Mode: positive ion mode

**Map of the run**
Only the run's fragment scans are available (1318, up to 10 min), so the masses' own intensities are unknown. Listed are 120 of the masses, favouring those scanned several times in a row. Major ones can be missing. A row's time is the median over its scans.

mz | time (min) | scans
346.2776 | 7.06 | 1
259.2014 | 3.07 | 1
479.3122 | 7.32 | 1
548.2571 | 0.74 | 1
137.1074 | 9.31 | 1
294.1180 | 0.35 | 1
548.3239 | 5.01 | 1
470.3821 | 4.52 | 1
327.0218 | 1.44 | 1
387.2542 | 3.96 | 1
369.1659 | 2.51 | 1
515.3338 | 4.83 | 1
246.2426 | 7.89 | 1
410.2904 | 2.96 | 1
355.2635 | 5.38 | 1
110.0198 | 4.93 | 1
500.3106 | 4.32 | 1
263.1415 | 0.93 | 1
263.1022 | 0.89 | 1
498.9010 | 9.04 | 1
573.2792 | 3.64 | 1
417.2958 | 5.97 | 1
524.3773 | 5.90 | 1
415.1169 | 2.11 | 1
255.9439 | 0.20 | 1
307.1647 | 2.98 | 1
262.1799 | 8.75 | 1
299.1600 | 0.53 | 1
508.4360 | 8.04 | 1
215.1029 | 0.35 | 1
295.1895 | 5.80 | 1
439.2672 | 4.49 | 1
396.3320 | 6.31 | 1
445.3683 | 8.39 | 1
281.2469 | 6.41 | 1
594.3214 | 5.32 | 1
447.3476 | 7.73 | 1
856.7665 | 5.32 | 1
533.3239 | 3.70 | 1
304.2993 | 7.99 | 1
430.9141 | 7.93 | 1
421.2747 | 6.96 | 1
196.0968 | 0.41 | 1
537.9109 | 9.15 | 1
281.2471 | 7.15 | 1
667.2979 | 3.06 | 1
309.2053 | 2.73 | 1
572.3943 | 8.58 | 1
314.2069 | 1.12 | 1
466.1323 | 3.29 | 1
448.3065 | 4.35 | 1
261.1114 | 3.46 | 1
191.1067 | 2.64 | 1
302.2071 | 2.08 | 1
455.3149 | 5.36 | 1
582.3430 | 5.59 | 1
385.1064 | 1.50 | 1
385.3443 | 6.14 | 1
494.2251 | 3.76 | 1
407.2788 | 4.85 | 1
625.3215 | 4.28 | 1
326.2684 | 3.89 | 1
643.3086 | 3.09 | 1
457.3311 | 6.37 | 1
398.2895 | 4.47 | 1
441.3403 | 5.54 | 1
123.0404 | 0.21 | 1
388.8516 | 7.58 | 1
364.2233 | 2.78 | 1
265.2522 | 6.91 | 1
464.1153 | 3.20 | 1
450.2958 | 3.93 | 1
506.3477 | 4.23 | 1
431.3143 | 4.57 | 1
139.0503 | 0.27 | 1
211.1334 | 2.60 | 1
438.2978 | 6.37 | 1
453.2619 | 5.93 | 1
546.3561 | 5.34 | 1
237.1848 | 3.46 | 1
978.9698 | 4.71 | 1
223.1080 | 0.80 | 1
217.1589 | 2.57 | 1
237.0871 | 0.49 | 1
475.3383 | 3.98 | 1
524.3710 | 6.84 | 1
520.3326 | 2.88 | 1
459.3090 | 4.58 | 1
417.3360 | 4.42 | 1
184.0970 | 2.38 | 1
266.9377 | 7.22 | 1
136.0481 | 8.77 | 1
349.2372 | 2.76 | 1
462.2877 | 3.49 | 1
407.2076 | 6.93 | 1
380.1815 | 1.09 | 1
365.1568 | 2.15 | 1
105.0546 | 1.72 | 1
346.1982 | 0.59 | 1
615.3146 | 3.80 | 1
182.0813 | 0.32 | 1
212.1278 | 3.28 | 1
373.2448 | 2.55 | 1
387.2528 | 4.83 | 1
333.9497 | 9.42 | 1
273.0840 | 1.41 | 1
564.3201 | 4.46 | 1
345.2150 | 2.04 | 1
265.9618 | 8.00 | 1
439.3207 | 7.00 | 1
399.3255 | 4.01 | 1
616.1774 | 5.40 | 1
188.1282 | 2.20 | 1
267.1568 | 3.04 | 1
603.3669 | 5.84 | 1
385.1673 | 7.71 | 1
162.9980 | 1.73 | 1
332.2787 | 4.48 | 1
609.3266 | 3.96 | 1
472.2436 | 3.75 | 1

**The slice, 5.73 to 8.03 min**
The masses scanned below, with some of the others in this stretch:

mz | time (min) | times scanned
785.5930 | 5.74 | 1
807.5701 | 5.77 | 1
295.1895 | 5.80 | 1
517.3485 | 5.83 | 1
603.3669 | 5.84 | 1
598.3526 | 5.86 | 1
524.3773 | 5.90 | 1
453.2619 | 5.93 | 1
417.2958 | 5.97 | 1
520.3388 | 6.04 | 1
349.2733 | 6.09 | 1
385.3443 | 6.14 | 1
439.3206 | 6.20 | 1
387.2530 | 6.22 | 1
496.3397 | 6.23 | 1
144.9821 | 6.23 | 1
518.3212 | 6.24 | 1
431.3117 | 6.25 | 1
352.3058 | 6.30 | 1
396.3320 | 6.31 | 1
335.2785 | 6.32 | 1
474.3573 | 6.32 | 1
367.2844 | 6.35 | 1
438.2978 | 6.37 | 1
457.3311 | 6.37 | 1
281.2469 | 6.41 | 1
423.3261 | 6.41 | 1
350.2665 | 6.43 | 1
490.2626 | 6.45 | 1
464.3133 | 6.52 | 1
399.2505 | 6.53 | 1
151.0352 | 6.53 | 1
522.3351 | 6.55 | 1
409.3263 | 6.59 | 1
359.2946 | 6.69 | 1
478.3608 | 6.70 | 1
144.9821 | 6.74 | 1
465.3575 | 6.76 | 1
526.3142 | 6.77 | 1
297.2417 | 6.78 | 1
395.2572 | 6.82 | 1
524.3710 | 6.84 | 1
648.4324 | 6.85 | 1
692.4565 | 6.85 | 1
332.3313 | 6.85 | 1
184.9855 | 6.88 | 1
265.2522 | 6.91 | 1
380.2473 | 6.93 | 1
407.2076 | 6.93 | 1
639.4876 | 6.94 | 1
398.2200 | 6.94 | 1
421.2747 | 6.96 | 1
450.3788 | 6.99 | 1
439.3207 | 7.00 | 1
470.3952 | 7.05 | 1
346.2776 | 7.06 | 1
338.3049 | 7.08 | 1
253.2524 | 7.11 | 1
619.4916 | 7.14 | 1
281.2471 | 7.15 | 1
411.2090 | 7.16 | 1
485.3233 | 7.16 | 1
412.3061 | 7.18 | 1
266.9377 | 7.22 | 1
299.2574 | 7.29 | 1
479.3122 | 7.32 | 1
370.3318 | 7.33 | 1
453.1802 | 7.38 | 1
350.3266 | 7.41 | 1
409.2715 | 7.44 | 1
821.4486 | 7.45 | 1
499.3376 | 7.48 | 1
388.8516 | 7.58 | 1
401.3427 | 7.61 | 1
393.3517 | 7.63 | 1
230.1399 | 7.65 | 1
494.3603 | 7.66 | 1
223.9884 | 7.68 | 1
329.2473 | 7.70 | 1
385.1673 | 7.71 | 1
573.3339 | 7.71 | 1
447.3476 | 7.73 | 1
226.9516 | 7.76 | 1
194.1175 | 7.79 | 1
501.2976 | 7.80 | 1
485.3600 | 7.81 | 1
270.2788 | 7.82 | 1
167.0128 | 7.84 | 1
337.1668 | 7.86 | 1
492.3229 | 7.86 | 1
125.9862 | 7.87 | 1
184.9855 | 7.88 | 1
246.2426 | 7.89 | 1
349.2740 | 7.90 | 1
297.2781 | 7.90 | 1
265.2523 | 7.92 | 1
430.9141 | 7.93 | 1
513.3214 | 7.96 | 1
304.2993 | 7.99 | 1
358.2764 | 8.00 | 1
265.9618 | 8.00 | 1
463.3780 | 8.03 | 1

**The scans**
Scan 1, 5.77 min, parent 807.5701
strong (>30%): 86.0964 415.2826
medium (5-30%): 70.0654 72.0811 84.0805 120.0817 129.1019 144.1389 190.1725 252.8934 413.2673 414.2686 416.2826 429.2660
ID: Fragments with one fitting formula: 144.1389 C8H18NO+, 86.0964 C5H12N+, 84.0805 C5H10N+, 72.0811 C4H10N+, 70.0654 C4H8N+.

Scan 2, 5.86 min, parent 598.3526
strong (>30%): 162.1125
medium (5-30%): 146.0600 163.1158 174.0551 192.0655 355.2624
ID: Formula candidates: C30H52N3O7S+, score 0.44; C28H57NO8PS+, score 0.25. Fragments with one fitting formula: 162.1125 C7H16NO3+.

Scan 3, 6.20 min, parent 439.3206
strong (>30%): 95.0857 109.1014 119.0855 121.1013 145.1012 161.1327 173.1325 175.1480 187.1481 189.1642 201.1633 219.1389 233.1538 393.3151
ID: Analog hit: a known compound | CC(=CCCC(C)C1CCC2(C)C3=CCC4C(C)(C)C(=O)CCC4(C)C3CCC12C)C(=O)O | [M+H-H2O]+ | delta +1.9793 | +O -CH2. 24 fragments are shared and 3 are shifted. Ion formula C29H43O3+. The link is tentative.
Peak assignments:
  95.0857 C7H11+
  109.1014 C8H13+
  119.0855 C9H11+
  121.1013 C9H13+
  145.1012 C11H13+
  161.1327 C12H17+
  173.1325 C13H17+
  175.1480 C13H19+
  187.1481 C14H19+
  189.1642 C14H21+
  201.1633 C15H21+

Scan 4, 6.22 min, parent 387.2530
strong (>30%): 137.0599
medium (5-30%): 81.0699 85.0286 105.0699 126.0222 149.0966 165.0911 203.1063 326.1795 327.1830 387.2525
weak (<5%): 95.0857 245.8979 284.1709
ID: Composition C24H35O4+; not identified further. (p = 0.94).
Peak assignments:
  81.0699 C6H9+
  85.0286 C4H5O2+
  95.0857 C7H11+
  105.0699 C8H9+
  137.0599 C8H9O2+
  149.0966 C10H13O+
  165.0911 C10H13O2+
  203.1063 C13H15O2+
  387.2525 C24H35O4+ precursor

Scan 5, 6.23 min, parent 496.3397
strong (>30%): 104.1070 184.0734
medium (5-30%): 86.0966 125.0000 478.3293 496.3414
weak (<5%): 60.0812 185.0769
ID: Lipid: LPC 16:0 (C24H50NO7P, [M+H]+).
Peak assignments:
  60.0812 C3H10N+
  86.0966 C5H12N+
  104.1070 C5H14NO+
  125.0000 C2H6O4P+
  184.0734 C5H15NO4P+
  478.3293 C24H49NO6P+
  496.3414 C24H51NO7P+ precursor

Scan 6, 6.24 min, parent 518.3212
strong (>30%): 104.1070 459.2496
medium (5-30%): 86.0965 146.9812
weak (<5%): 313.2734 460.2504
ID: Elutes with scan 5, and the two masses fit one molecule, C24H50NO7P, as [M+H]+ there and [M+Na]+ here. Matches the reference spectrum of LPC 16:0: C24H50NO7P, ion [M+Na]+. Class: lysophosphatidylcholine.
Peak assignments:
  86.0965 C5H12N+
  104.1070 C5H14NO+
  146.9812 C2H5NaO4P+
  313.2734 C19H37O3+
  459.2496 C21H41NaO7P+

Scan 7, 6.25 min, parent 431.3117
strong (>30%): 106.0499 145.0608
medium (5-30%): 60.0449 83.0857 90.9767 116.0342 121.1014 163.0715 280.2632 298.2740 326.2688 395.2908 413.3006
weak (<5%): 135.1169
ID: Ion C22H43N2O6+, likely [M+H]+ of C22H42N2O6; structure open. (p = 1.00). Likely class: Carboxylic acids and derivatives.
Peak assignments:
  60.0449 C2H6NO+
  83.0857 C6H11+
  106.0499 C3H8NO3+
  116.0342 C4H6NO3+
  121.1014 C9H13+
  135.1169 C10H15+
  145.0608 C5H9N2O3+
  163.0715 C5H11N2O4+
  280.2632 C18H34NO+
  298.2740 C18H36NO2+
  326.2688 C19H36NO3+
  395.2908 C22H39N2O4+
  413.3006 C22H41N2O5+

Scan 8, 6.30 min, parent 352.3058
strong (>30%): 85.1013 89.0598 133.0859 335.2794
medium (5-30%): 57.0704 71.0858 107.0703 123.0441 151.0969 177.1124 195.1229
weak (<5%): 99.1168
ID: Ion C18H42NO5+, likely [M+NH4]+ of C18H38O5; structure open. (p = 0.96). Likely class: Organooxygen compounds.
Chance of each structure for C18H38O5 [M+NH4]+:
  37% 2-[2-[2-(2-decoxyethoxy)ethoxy]ethoxy]ethanol, CCCCCCCCCCOCCOCCOCCOCCO
  5% 2-[2-[2-[2-(8-methylnonoxy)ethoxy]ethoxy]ethoxy]ethanol, CC(C)CCCCCCCOCCOCCOCCOCCO
  58% other
Peak assignments:
  57.0704 C4H9+
  71.0858 C5H11+
  85.1013 C6H13+
  107.0703 C4H11O3+
  151.0969 C6H15O4+
  195.1229 C8H19O5+
  335.2794 C18H39O5+

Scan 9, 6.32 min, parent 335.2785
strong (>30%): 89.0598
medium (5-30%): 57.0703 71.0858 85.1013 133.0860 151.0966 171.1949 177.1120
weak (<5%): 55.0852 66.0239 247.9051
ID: Elutes with scan 8, and the two masses fit one molecule, C18H38O5, as [M+NH4]+ there and [M+H]+ here. Tentatively 2-[2-[2-(2-decoxyethoxy)ethoxy]ethoxy]ethanol, CCCCCCCCCCOCCOCCOCCOCCO or a related isomer (C18H38O5, [M+H]+). (p = 0.68). Likely class: Organooxygen compounds.
Peak assignments:
  57.0703 C4H9+
  71.0858 C5H11+
  85.1013 C6H13+
  151.0966 C6H15O4+

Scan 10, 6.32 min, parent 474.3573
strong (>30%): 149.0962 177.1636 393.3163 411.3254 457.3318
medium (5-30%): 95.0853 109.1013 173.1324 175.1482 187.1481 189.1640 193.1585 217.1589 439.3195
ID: Composition C29H48NO4+; not identified further. (p = 1.00).
Peak assignments:
  95.0853 C7H11+
  109.1013 C8H13+
  149.0962 C10H13O+
  173.1324 C13H17+
  175.1482 C13H19+
  177.1636 C13H21+
  187.1481 C14H19+
  189.1640 C14H21+
  193.1585 C13H21O+
  217.1589 C15H21O+
  393.3163 C28H41O+
  411.3254 C28H43O2+
  439.3195 C29H43O3+
  457.3318 C29H45O4+

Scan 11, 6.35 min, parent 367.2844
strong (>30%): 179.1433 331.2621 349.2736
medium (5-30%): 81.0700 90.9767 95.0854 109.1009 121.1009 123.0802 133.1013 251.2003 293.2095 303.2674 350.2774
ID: Ion C22H39O4+, likely [M+H]+ of C22H38O4; structure open. (p = 0.91).
Peak assignments:
  81.0700 C6H9+
  95.0854 C7H11+
  109.1009 C8H13+
  121.1009 C9H13+
  123.0802 C8H11O+
  133.1013 C10H13+
  179.1433 C12H19O+
  251.2003 C16H27O2+
  303.2674 C21H35O+
  331.2621 C22H35O2+
  349.2736 C22H37O3+

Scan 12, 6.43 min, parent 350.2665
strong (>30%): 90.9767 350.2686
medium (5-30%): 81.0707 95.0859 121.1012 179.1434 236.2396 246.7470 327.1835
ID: Fragments with one fitting formula: 121.1012 C9H13+, 95.0859 C7H11+, 81.0707 C6H9+.

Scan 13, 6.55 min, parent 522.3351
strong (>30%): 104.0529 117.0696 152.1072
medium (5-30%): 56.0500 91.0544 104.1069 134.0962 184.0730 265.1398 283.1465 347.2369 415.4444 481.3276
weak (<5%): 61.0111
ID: Formula candidates: C28H48N3O4S+, score 0.12. Fragments with one fitting formula: 152.1072 C9H14NO+, 134.0962 C9H12N+, 117.0696 C9H9+, 104.1069 C5H14NO+, 91.0544 C7H7+, 56.0500 C3H6N+.

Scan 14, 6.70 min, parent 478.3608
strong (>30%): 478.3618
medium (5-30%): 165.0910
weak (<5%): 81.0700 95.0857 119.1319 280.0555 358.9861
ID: Fragments with one fitting formula: 95.0857 C7H11+, 81.0700 C6H9+.

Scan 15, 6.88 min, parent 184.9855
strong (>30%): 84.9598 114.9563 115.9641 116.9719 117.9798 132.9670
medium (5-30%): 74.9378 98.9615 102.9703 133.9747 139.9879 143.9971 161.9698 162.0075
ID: Reads as inorganic or metal-containing ion. (p = 0.80)

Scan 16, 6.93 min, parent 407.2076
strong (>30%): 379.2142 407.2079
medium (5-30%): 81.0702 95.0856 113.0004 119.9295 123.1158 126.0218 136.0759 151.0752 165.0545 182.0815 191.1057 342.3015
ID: Best ion formula, uncertain: C23H27N4O3+. A better scan would help confirm this. (p = 0.80).
Peak assignments:
  81.0702 C6H9+
  95.0856 C7H11+
  136.0759 C8H10NO+
  151.0752 C9H11O2+
  165.0545 C9H9O3+
  182.0815 C9H12NO3+
  191.1057 C10H13N3O+•
  379.2142 C22H27N4O2+
  407.2079 C23H27N4O3+ precursor

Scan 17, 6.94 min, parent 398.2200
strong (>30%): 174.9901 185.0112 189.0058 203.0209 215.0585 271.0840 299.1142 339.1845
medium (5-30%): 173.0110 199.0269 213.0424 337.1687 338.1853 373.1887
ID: Not annotated.

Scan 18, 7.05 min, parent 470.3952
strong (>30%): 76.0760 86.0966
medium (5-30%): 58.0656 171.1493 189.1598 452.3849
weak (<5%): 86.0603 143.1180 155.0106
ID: Best ion formula, uncertain: C26H52N3O4+. (p = 0.71).
Peak assignments:
  58.0656 C3H8N+
  76.0760 C3H10NO+
  86.0603 C4H8NO+
  86.0966 C5H12N+
  171.1493 C9H19N2O+
  189.1598 C9H21N2O2+
  452.3849 C26H50N3O3+

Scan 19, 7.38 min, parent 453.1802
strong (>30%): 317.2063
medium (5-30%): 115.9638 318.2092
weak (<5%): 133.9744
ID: Best ion formula, uncertain: C19H35O8P2+. This ion alone may not settle the call.

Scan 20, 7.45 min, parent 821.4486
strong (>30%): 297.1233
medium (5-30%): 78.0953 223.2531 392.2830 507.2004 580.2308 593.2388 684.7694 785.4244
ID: Ion C48H61N4O8+, likely [M+H]+ of C48H60N4O8; structure open. (p = 0.83).
Peak assignments:
  297.1233 C17H17N2O3+
  507.2004 C29H31O8+
  580.2308 C35H34NO7+
  593.2388 C34H33N4O6+
  785.4244 C48H57N4O6+

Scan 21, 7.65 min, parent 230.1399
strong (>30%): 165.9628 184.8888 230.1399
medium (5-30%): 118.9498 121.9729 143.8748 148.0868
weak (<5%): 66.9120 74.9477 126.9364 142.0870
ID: Best ion formula, uncertain: C12H16N5+. This ion alone may not settle the call.

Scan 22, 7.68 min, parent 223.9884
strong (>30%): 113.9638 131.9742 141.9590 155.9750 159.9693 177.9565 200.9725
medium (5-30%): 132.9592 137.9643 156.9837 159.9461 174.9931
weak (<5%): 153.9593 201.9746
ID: Reads as inorganic or metal-containing ion. (p = 0.80)

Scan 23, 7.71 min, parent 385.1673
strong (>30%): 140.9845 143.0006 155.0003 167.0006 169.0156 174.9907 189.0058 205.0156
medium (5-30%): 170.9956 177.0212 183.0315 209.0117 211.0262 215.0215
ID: Probably not a sample metabolite as such: nickel adduct ion, NiC14H35N2O4S+. (p = 0.56)

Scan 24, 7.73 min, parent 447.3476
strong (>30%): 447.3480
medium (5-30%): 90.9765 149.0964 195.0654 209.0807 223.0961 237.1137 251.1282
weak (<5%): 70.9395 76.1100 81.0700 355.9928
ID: Best ion formula, uncertain: C28H47O4+. A better scan would help confirm this. (p = 0.73).
Peak assignments:
  81.0700 C6H9+
  149.0964 C10H13O+
  195.0654 C10H11O4+
  209.0807 C11H13O4+
  223.0961 C12H15O4+
  251.1282 C14H19O4+
  447.3480 C28H47O4+ precursor

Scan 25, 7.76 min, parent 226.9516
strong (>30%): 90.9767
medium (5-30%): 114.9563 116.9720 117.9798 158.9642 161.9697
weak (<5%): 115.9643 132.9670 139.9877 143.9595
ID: Reads as salt cluster ion. (p = 0.80)

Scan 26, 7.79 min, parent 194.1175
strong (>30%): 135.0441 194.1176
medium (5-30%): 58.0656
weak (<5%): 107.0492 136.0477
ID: [M]+ of C11H16NO2; best candidate, uncertain: (4-carboxyphenyl)methyl-trimethylazanium, C[N+](C)(C)Cc1ccc(C(=O)O)cc1. (p = 0.58).
Chance of each structure for C11H16NO2 [M]+:
  58% (4-carboxyphenyl)methyl-trimethylazanium, C[N+](C)(C)Cc1ccc(C(=O)O)cc1
  6% (3-carboxyphenyl)methyl-trimethylazanium, C[N+](C)(C)Cc1cccc(C(=O)O)c1
  36% other
Peak assignments:
  58.0656 C3H8N+
  107.0492 C7H7O+
  135.0441 C8H7O2+
  194.1176 C11H16NO2+ precursor

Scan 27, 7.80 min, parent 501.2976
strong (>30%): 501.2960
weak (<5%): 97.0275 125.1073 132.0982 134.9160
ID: Best ion formula, uncertain: C29H37N6O2+. (p = 0.51).
Chance of each structure for C29H36N6O2 [M+H]+:
  11% Laprafylline, CC(C)Cn1c(=O)n(C)c(=O)c2[nH]c(CCN3CCN(C(c4ccccc4)c4ccccc4)CC3)nc21
  89% other
Peak assignments:
  125.1073 C7H13N2+
  501.2960 C29H37N6O2+ precursor

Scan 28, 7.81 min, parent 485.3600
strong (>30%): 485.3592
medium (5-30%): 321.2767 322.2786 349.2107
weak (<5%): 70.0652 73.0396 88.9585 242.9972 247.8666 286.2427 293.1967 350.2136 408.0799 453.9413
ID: Fragments with one fitting formula: 73.0396 C2H5N2O+, 70.0652 C4H8N+.

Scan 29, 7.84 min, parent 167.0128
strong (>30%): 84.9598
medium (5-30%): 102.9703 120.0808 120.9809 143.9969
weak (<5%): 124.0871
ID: Reads as inorganic or metal-containing ion. (p = 0.80)

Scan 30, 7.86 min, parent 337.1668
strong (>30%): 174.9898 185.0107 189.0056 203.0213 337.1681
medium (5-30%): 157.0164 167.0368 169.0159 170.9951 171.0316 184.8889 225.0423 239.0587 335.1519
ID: Reads as metal adduct ion. (p = 0.88)

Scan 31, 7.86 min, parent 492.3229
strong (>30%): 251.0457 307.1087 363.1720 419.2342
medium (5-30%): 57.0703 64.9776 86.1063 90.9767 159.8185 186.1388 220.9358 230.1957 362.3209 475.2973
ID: [M+NH4]+ of C28H43O4P; best candidate, uncertain: bis(2,4-ditert-butylphenyl) hydrogen phosphate, CC(C)(C)c1ccc(OP(=O)(O)Oc2ccc(C(C)(C)C)cc2C(C)(C)C)c(C(C)(C)C)c1. (p = 0.63). Likely class: Organic phosphoric acids and derivatives.
Chance of each structure for C28H43O4P [M+NH4]+:
  63% bis(2,4-ditert-butylphenyl) hydrogen phosphate, CC(C)(C)c1ccc(OP(=O)(O)Oc2ccc(C(C)(C)C)cc2C(C)(C)C)c(C(C)(C)C)c1
  4% bis(2,6-ditert-butylphenyl) hydrogen phosphate, CC(C)(C)c1cccc(C(C)(C)C)c1OP(=O)(O)Oc1c(C(C)(C)C)cccc1C(C)(C)C
  3% bis(3,5-ditert-butylphenyl) hydrogen phosphate, CC(C)(C)c1cc(OP(=O)(O)Oc2cc(C(C)(C)C)cc(C(C)(C)C)c2)cc(C(C)(C)C)c1
  30% other
Peak assignments:
  57.0703 C4H9+
  307.1087 C16H20O4P+
  363.1720 C20H28O4P+
  419.2342 C24H36O4P+
  475.2973 C28H44O4P+

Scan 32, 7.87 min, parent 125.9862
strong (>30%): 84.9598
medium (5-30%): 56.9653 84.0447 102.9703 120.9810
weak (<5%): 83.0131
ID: Probably not a sample metabolite as such: calcium adduct ion, CaC3H4NO2+. (p = 0.65)

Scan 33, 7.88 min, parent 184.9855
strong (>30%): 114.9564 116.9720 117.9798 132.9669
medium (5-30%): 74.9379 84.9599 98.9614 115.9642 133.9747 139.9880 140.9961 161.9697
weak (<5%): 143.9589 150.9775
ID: Reads as inorganic or metal-containing ion. (p = 0.80)

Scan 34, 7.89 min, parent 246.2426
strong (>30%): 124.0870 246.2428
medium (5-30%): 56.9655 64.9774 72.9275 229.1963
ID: Best ion formula, uncertain: C14H32NO2+.

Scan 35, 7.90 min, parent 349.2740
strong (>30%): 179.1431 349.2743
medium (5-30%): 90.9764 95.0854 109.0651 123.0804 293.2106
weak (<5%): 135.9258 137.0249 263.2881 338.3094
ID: Tentatively 12,15-Epoxy-13,14-dimethyleicosa-10,12,14-trienoic acid, CCCCCc1oc(C=CCCCCCCCCC(=O)O)c(C)c1C or a related isomer (C22H36O3, [M+H]+). (p = 0.51).
Chance of each structure for C22H36O3 [M+H]+:
  31% 12,15-Epoxy-13,14-dimethyleicosa-10,12,14-trienoic acid, CCCCCc1oc(C=CCCCCCCCCC(=O)O)c(C)c1C
  4% 10-(4-octylfuran-3-yl)dec-8-enoic acid, CCCCCCCCc1cocc1CC=CCCCCCCC(=O)O
  65% other
Peak assignments:
  95.0854 C7H11+
  109.0651 C7H9O+
  123.0804 C8H11O+
  179.1431 C12H19O+
  293.2106 C18H29O3+
  349.2743 C22H37O3+ precursor

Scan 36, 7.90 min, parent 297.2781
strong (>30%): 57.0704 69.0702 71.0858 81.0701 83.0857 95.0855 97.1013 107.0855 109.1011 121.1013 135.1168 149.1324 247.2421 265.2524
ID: A weak lead: FA 18:1 methyl ester, C19H36O2, [M+H]+. (p = 0.65).
Peak assignments:
  57.0704 C4H9+
  69.0702 C5H9+
  71.0858 C5H11+
  81.0701 C6H9+
  83.0857 C6H11+
  95.0855 C7H11+
  97.1013 C7H13+
  107.0855 C8H11+
  109.1011 C8H13+
  121.1013 C9H13+
  135.1168 C10H15+
  149.1324 C11H17+
  247.2421 C18H31+
  265.2524 C18H33O+

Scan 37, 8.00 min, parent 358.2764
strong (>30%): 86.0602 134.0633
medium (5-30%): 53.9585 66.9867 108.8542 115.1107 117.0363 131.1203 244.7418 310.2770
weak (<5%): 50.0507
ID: Best ion formula, uncertain: C20H40NO2S+. (p = 0.71).
Peak assignments:
  86.0602 C4H8NO+
  117.0363 C5H9OS+
  134.0633 C5H12NOS+

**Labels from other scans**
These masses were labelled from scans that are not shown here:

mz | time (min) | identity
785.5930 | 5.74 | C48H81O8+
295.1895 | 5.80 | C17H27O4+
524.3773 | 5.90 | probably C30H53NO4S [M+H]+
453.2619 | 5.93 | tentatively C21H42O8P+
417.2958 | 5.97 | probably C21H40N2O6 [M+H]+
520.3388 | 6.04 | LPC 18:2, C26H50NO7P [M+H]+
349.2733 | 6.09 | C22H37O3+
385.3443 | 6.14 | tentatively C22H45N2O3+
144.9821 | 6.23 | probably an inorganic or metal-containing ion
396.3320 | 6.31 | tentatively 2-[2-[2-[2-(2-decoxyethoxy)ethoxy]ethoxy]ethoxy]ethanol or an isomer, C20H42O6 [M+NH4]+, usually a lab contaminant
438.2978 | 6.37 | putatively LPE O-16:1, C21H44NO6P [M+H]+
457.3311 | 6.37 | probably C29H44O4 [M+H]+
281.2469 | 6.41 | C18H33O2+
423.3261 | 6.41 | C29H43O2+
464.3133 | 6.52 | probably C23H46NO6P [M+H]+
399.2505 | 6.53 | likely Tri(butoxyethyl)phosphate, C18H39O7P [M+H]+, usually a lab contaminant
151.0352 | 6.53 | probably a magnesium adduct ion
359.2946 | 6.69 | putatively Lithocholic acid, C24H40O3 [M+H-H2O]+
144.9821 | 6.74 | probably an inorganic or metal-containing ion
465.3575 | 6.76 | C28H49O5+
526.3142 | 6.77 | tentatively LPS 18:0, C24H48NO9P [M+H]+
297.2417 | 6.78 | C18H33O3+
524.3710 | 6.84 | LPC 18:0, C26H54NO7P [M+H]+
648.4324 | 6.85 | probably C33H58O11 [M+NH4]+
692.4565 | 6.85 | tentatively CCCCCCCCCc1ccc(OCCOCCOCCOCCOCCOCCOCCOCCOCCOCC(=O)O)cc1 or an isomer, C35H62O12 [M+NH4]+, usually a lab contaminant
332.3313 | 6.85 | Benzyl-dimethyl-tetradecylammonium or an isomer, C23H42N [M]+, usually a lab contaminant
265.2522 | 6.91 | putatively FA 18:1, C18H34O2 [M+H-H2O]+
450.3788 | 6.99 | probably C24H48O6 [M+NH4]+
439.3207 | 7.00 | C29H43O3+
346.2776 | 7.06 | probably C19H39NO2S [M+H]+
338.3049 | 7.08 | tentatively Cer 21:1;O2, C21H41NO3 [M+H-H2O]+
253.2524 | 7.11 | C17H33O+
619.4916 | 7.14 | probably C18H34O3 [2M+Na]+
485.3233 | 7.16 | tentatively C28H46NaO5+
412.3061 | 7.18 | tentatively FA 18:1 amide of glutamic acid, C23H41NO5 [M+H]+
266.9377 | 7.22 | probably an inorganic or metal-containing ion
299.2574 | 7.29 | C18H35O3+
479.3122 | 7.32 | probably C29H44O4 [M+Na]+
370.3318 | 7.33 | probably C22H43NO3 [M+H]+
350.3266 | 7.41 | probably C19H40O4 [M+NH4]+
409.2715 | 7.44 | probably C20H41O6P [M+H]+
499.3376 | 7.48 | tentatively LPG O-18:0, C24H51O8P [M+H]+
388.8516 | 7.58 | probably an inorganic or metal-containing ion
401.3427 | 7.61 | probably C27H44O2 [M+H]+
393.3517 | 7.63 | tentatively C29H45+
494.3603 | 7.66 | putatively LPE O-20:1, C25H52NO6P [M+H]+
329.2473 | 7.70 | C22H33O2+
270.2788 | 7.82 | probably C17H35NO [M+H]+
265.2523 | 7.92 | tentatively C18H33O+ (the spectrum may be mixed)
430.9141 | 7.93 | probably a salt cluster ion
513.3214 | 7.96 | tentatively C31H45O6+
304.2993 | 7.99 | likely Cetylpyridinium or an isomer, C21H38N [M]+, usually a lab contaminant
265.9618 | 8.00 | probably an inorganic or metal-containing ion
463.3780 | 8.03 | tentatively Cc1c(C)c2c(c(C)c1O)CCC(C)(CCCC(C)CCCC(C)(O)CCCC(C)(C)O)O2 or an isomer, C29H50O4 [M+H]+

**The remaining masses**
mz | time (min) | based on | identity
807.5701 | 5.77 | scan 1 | not assigned
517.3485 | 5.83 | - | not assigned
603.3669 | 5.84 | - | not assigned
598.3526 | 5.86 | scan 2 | not assigned
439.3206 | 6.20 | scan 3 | C29H43O3+
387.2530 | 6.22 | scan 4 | C24H35O4+
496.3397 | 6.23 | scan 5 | LPC 16:0, C24H50NO7P [M+H]+
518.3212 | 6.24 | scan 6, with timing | probably [M+Na]+ of the molecule that gives 496.3397 (LPC 16:0)
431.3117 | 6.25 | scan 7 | probably C22H42N2O6 [M+H]+
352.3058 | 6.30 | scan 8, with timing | probably [M+NH4]+ of the molecule that gives 335.2785 (C18H38O5), usually a lab contaminant
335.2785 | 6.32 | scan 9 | tentatively 2-[2-[2-(2-decoxyethoxy)ethoxy]ethoxy]ethanol or an isomer, C18H38O5 [M+H]+, usually a lab contaminant
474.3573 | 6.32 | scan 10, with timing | probably [M+NH4]+ of the molecule that gives 457.3311 (C29H44O4)
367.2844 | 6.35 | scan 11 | probably C22H38O4 [M+H]+
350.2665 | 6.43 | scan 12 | not assigned
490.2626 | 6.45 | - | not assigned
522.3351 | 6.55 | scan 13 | not assigned
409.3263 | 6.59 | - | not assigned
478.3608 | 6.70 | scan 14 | not assigned
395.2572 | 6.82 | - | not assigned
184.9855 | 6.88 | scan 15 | probably an inorganic or metal-containing ion
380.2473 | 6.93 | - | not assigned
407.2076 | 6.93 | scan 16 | tentatively C23H27N4O3+
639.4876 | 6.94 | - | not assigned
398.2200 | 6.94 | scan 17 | not assigned
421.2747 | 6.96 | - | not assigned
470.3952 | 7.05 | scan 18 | tentatively C26H52N3O4+
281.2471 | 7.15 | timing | probably [M+H-H2O]+ of the molecule that gives 619.4916 (C18H34O3)
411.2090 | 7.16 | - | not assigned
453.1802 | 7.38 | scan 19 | tentatively C19H35O8P2+
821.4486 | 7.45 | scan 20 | probably C48H60N4O8 [M+H]+
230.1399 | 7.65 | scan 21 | tentatively C12H16N5+
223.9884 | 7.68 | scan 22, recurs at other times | probably an inorganic or metal-containing ion (perhaps background, or a peak's tail)
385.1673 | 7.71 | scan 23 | probably a nickel adduct ion
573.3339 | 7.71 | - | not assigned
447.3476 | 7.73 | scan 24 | tentatively C28H47O4+
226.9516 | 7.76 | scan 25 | probably a salt cluster ion
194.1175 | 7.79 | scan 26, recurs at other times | tentatively (4-carboxyphenyl)methyl-trimethylazanium, C11H16NO2 [M]+, usually a lab contaminant (perhaps background, or a peak's tail)
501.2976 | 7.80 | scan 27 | tentatively C29H37N6O2+
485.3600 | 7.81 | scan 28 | not assigned
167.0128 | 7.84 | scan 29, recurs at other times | probably an inorganic or metal-containing ion (perhaps background, or a peak's tail)
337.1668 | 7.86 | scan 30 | probably a metal adduct ion
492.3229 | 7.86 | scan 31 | tentatively bis(2,4-ditert-butylphenyl) hydrogen phosphate, C28H43O4P [M+NH4]+, usually a lab contaminant
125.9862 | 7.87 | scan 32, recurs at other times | probably a calcium adduct ion (perhaps background, or a peak's tail)
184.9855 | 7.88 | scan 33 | probably an inorganic or metal-containing ion
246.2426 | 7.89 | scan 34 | tentatively C14H32NO2+
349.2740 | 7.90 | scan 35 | tentatively 12,15-Epoxy-13,14-dimethyleicosa-10,12,14-trienoic acid or an isomer, C22H36O3 [M+H]+
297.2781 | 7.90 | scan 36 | tentatively FA 18:1 methyl ester, C19H36O2 [M+H]+
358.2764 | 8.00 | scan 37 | tentatively C20H40NO2S+

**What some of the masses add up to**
- At 6.23 min, 2 masses probably come from one molecule, LPC 16:0 (C24H50NO7P): 496.3397 [M+H]+ and 518.3212 [M+Na]+.
- At 6.32 min, 2 masses probably come from one molecule, tentatively 2-[2-[2-(2-decoxyethoxy)ethoxy]ethoxy]ethanol or an isomer (C18H38O5), usually a lab contaminant: 335.2785 [M+H]+ and 352.3058 [M+NH4]+.
- At 6.37 min, 2 masses probably come from one molecule, C29H44O4: 457.3311 [M+H]+ and 474.3573 [M+NH4]+.
- At 7.14 min, 2 masses probably come from one molecule, C18H34O3: 619.4916 [2M+Na]+ and 281.2471 [M+H-H2O]+.